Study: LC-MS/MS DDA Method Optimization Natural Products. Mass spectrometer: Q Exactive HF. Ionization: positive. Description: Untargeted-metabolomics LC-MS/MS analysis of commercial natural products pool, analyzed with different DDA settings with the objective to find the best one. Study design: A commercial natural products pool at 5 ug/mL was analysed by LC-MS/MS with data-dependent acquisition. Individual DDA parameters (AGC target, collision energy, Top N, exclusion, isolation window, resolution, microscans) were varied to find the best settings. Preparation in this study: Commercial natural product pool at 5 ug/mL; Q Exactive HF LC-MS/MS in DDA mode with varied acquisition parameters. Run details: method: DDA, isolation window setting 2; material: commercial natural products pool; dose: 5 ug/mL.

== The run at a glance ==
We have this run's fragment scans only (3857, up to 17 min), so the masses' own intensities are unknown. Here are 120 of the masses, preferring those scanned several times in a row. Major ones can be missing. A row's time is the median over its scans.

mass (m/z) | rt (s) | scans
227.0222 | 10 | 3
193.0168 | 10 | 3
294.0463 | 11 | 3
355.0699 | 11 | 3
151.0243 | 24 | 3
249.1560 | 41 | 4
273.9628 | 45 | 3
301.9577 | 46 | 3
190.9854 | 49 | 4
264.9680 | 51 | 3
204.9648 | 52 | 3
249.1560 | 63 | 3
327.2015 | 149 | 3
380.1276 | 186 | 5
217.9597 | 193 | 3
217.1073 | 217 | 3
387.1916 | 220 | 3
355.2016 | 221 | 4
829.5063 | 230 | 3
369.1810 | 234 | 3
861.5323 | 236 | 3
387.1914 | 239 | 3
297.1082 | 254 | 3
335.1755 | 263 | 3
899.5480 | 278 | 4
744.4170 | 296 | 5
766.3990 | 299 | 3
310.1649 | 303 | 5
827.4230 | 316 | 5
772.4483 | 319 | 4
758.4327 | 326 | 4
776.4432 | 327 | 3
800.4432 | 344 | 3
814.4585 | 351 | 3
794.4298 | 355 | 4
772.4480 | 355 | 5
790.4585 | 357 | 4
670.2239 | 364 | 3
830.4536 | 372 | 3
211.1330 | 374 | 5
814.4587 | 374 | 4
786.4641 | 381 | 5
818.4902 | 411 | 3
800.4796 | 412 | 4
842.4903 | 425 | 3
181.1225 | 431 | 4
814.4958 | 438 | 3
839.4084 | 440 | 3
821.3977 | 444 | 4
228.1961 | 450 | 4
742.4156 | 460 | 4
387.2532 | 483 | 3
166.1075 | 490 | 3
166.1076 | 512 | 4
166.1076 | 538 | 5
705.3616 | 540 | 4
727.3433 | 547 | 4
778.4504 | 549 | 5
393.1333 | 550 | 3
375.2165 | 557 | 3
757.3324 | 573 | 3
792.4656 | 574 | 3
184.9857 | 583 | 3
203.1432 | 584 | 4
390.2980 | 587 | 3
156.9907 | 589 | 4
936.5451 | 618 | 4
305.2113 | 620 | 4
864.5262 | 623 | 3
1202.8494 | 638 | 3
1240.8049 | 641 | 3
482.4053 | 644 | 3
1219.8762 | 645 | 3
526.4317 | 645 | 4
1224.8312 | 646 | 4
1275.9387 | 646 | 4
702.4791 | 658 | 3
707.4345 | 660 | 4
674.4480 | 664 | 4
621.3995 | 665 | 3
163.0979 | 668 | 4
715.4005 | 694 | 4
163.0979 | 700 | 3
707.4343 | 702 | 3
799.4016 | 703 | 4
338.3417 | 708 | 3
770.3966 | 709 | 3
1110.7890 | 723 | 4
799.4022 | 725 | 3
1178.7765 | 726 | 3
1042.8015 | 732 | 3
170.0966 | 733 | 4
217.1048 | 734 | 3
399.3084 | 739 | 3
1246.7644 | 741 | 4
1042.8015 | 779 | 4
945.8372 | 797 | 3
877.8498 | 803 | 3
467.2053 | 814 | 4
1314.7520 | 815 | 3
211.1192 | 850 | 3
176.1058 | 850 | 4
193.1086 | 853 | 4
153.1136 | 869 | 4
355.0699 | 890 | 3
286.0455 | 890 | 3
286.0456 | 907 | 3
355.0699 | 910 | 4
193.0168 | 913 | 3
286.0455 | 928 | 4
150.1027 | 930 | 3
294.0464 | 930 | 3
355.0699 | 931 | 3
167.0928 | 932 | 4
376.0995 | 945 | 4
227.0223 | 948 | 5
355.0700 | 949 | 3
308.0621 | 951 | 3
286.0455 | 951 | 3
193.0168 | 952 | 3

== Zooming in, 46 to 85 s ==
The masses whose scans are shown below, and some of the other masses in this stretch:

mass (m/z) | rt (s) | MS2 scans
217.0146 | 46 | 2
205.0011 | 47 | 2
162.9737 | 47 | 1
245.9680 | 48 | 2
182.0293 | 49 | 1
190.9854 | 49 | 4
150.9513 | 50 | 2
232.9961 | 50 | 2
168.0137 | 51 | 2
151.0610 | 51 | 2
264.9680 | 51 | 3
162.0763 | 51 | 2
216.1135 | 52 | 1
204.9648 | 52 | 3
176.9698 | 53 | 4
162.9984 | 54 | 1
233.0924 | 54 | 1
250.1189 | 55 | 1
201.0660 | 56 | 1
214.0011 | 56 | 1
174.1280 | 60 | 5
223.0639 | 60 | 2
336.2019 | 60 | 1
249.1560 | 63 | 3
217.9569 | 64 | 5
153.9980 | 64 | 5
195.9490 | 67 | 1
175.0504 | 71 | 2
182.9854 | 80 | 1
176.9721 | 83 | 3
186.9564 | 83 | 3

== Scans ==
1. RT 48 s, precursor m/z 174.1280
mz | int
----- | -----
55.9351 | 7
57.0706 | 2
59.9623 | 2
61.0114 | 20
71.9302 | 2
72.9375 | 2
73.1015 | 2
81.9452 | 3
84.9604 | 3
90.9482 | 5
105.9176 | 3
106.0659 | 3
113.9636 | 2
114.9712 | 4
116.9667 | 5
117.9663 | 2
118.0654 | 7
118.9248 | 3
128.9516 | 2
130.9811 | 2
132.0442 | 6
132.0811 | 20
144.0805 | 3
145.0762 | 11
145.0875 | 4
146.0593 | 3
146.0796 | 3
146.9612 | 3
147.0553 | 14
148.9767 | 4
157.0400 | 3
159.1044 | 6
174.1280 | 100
[M+H]+ of C12H15N; best candidate, uncertain: 2,2,4-Trimethyl-1,2-dihydroquinoline, CC1=CC(C)(C)Nc2ccccc21.

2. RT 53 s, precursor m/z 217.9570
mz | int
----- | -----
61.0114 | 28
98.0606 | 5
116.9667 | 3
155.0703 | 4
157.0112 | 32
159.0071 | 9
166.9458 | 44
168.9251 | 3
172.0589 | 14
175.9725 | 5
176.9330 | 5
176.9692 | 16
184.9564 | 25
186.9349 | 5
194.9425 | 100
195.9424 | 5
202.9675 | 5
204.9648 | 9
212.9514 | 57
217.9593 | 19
Reads as inorganic or metal-containing ion.

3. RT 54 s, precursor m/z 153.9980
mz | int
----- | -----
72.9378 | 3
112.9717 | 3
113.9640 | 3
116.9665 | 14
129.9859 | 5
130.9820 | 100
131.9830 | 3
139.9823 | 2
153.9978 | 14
Reads as inorganic or metal-containing ion.

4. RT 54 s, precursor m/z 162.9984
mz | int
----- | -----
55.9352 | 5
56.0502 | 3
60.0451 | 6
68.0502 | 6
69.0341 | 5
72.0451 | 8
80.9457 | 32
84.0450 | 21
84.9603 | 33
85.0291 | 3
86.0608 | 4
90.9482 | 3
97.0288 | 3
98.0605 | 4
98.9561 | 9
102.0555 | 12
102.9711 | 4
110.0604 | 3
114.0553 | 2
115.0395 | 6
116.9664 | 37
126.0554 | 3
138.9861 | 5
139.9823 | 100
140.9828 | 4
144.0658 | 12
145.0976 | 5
Reads as inorganic or metal-containing ion.

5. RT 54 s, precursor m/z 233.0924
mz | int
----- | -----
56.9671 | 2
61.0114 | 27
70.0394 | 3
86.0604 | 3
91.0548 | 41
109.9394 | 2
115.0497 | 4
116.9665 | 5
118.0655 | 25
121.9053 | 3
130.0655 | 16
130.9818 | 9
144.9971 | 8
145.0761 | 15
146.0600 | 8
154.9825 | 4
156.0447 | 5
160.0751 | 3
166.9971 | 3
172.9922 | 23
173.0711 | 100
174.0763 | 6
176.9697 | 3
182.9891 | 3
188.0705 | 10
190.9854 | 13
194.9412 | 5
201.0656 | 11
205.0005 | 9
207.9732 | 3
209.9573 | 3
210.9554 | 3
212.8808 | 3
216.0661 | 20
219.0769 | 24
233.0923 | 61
Composition C12H13N2O3+; not identified further. Class: Carboxylic acids and derivatives.
Peak assignments: 91.0548: C7H7+ | 118.0655: C8H8N+ | 130.0655: C9H8N+ | 145.0761: C9H9N2+ loss of C3H4O3 | 146.0600: C9H8NO+ loss of C3H5NO2 | 156.0447: C10H6NO+ loss of C2H7NO2 | 173.0711: C10H9N2O+ loss of C2H4O2 | 188.0705: C11H10NO2+ loss of CH3NO | 201.0656: C11H9N2O2+ loss of CH4O | 216.0661: C12H10NO3+ loss of NH3 | 219.0769: C11H11N2O3+ loss of CH2 | 233.0923: C12H13N2O3+ (precursor)

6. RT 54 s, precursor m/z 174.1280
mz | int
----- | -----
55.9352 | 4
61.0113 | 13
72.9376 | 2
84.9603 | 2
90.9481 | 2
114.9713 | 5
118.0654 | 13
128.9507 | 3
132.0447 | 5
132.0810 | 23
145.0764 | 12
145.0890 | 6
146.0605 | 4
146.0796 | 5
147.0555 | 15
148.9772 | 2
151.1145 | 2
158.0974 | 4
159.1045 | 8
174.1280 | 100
[M+H]+ of C12H15N; best candidate, uncertain: 2,2,4-Trimethyl-1,2-dihydroquinoline, CC1=CC(C)(C)Nc2ccccc21.

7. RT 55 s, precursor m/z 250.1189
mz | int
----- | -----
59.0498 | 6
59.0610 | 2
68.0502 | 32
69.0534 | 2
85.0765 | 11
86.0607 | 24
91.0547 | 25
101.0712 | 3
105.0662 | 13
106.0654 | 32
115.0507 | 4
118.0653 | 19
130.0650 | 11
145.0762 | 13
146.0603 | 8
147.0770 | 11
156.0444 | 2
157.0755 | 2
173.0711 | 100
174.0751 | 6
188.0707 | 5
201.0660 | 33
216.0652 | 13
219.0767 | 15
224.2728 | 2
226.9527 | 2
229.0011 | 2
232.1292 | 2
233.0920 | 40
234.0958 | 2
Tentative composition C12H16N3O3+.
Peak assignments: 59.0498: C3H7O+ | 68.0502: C4H6N+ | 85.0765: C4H9N2+ | 86.0607: C4H8NO+ | 91.0547: C7H7+ | 105.0662: C3H9N2O2+ | 106.0654: C7H8N+ | 118.0653: C8H8N+ | 130.0650: C9H8N+ | 145.0762: C9H9N2+ | 146.0603: C9H8NO+ | 147.0770: C5H11N2O3+ | 173.0711: C10H9N2O+ loss of C2H7NO2 | 188.0707: C11H10NO2+ loss of CH6N2O | 201.0660: C11H9N2O2+ | 219.0767: C11H11N2O3+ loss of CH5N | 233.0920: C12H13N2O3+ loss of NH3

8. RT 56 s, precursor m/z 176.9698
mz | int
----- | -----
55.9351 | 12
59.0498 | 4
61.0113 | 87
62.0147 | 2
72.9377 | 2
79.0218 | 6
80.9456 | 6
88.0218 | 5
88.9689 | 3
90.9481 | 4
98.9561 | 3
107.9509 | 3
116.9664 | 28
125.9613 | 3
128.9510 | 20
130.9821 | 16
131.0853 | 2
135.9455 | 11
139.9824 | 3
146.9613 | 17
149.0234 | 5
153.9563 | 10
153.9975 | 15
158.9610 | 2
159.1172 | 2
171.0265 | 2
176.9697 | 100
Reads as inorganic or metal-containing ion.

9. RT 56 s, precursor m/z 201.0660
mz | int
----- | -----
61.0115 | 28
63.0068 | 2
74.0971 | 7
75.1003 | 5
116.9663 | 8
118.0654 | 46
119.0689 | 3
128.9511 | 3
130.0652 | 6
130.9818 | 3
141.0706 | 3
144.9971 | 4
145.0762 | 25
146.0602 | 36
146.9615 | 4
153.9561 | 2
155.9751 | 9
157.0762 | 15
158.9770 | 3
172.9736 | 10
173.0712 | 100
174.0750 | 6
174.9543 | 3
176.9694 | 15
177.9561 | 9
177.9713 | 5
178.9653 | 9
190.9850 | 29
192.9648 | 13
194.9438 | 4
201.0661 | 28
Composition C11H9N2O2+; not identified further.
Peak assignments: 118.0654: C8H8N+ loss of C3HNO2 | 130.0652: C9H8N+ loss of C2HNO2 | 145.0762: C9H9N2+ loss of C2O2 | 146.0602: C9H8NO+ loss of C2HNO | 157.0762: C10H9N2+ loss of CO2 | 173.0712: C10H9N2O+ loss of CO | 201.0661: C11H9N2O2+ (precursor)

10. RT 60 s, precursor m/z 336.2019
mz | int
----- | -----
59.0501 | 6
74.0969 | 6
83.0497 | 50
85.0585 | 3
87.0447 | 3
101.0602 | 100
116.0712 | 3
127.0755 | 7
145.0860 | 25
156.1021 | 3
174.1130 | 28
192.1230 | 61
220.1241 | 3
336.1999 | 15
Tentative composition C15H30NO7+.
Peak assignments: 59.0501: C3H7O+ | 74.0969: C4H12N+ | 83.0497: C5H7O+ | 101.0602: C5H9O2+ | 127.0755: C7H11O2+ | 145.0860: C7H13O3+ | 174.1130: C8H16NO3+ | 192.1230: C8H18NO4+ | 336.1999: C15H30NO7+ (precursor)

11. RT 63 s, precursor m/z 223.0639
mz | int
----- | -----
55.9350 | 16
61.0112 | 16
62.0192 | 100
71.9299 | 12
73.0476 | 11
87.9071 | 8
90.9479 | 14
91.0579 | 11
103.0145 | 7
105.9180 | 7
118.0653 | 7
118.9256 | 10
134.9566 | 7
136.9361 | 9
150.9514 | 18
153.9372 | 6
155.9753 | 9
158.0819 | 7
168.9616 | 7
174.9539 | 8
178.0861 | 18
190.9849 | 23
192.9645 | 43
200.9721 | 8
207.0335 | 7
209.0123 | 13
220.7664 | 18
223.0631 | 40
Losses from the precursor: C6H10O5 to 61.0112. Low-mass fragments fit 118.0653 C8H8N+.

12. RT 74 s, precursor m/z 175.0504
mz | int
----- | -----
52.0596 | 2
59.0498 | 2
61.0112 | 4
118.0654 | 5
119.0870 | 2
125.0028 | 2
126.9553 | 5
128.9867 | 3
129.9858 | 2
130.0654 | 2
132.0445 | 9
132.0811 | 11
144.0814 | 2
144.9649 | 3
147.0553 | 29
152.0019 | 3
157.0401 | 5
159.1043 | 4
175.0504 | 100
[M+H]+ of C9H6N2O2; best candidate, uncertain: Toluene diisocyanate, Cc1ccc(N=C=O)cc1N=C=O.
Possible structures for C9H6N2O2 [M+H]+ (probability): Toluene diisocyanate, Cc1ccc(N=C=O)cc1N=C=O, p=0.61 | toluene 2,6-diisocyanate, Cc1c(N=C=O)cccc1N=C=O, p=0.16 | not listed, p=0.23
Peak assignments: 132.0445: C8H6NO+ loss of HNCO | 147.0553: C8H7N2O+ loss of CO | 157.0401: C9H5N2O+ loss of H2O | 175.0504: C9H7N2O2+ (precursor)

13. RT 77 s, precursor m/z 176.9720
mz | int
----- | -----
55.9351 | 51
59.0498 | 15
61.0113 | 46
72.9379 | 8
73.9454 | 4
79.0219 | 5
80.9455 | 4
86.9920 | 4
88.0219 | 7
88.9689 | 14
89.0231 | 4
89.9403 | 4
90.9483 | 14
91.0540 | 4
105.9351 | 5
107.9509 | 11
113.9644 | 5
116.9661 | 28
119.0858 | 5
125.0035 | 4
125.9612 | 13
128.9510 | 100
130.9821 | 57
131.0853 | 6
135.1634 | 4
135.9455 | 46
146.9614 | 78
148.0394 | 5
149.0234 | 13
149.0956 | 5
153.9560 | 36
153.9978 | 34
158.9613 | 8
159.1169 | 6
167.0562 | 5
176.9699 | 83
Reads as inorganic or metal-containing ion.

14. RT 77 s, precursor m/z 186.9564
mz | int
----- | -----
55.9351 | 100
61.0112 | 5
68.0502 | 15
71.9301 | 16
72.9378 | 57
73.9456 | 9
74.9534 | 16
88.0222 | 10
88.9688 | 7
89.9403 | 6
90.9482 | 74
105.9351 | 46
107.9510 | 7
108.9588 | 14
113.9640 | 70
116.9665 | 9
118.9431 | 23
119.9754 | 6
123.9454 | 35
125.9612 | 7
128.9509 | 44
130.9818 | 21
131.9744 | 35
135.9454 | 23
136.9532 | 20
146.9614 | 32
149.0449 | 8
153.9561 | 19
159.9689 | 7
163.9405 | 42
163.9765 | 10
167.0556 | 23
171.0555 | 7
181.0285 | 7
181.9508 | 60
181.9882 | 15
Reads as inorganic or metal-containing ion.

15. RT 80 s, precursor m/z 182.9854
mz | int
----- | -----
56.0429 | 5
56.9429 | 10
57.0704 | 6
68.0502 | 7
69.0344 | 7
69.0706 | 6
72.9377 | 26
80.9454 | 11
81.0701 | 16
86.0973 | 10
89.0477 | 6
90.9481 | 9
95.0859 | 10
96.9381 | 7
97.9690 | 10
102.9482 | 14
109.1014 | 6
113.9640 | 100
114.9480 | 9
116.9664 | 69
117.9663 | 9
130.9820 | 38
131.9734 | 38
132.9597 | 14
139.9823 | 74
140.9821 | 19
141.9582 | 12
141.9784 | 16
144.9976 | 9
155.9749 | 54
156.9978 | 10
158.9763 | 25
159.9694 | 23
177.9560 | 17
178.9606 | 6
Reads as inorganic or metal-containing ion.

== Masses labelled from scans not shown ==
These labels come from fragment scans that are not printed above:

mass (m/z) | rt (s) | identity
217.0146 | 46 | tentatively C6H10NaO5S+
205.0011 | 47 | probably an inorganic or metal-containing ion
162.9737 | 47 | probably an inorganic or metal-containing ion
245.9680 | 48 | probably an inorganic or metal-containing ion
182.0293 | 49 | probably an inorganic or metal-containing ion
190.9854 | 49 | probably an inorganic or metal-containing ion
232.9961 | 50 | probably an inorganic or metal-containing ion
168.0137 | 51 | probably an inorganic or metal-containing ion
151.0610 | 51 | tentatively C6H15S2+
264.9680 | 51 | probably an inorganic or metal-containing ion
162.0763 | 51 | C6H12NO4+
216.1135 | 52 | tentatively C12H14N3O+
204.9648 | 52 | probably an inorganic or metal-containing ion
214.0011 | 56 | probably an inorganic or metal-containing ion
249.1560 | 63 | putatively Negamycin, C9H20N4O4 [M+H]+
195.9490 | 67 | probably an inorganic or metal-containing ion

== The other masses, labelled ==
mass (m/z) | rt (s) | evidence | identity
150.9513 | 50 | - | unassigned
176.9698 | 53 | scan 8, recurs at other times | probably an inorganic or metal-containing ion (perhaps background, or a peak's tail)
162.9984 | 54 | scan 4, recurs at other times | probably an inorganic or metal-containing ion (perhaps background, or a peak's tail)
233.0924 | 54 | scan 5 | C12H13N2O3+
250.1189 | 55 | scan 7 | tentatively C12H16N3O3+
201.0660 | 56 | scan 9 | C11H9N2O2+
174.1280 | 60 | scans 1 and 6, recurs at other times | tentatively 2,2,4-Trimethyl-1,2-dihydroquinoline, C12H15N [M+H]+, usually a lab contaminant (perhaps background, or a peak's tail)
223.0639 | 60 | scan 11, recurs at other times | unassigned (perhaps background, or a peak's tail)
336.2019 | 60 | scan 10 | tentatively C15H30NO7+
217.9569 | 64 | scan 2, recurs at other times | probably an inorganic or metal-containing ion (perhaps background, or a peak's tail)
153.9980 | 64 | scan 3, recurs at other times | probably an inorganic or metal-containing ion (perhaps background, or a peak's tail)
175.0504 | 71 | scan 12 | tentatively Toluene diisocyanate, C9H6N2O2 [M+H]+, usually a lab contaminant
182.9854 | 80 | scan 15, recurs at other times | probably an inorganic or metal-containing ion (perhaps background, or a peak's tail)
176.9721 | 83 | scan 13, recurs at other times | probably an inorganic or metal-containing ion (perhaps background, or a peak's tail)
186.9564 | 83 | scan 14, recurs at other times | probably an inorganic or metal-containing ion (perhaps background, or a peak's tail)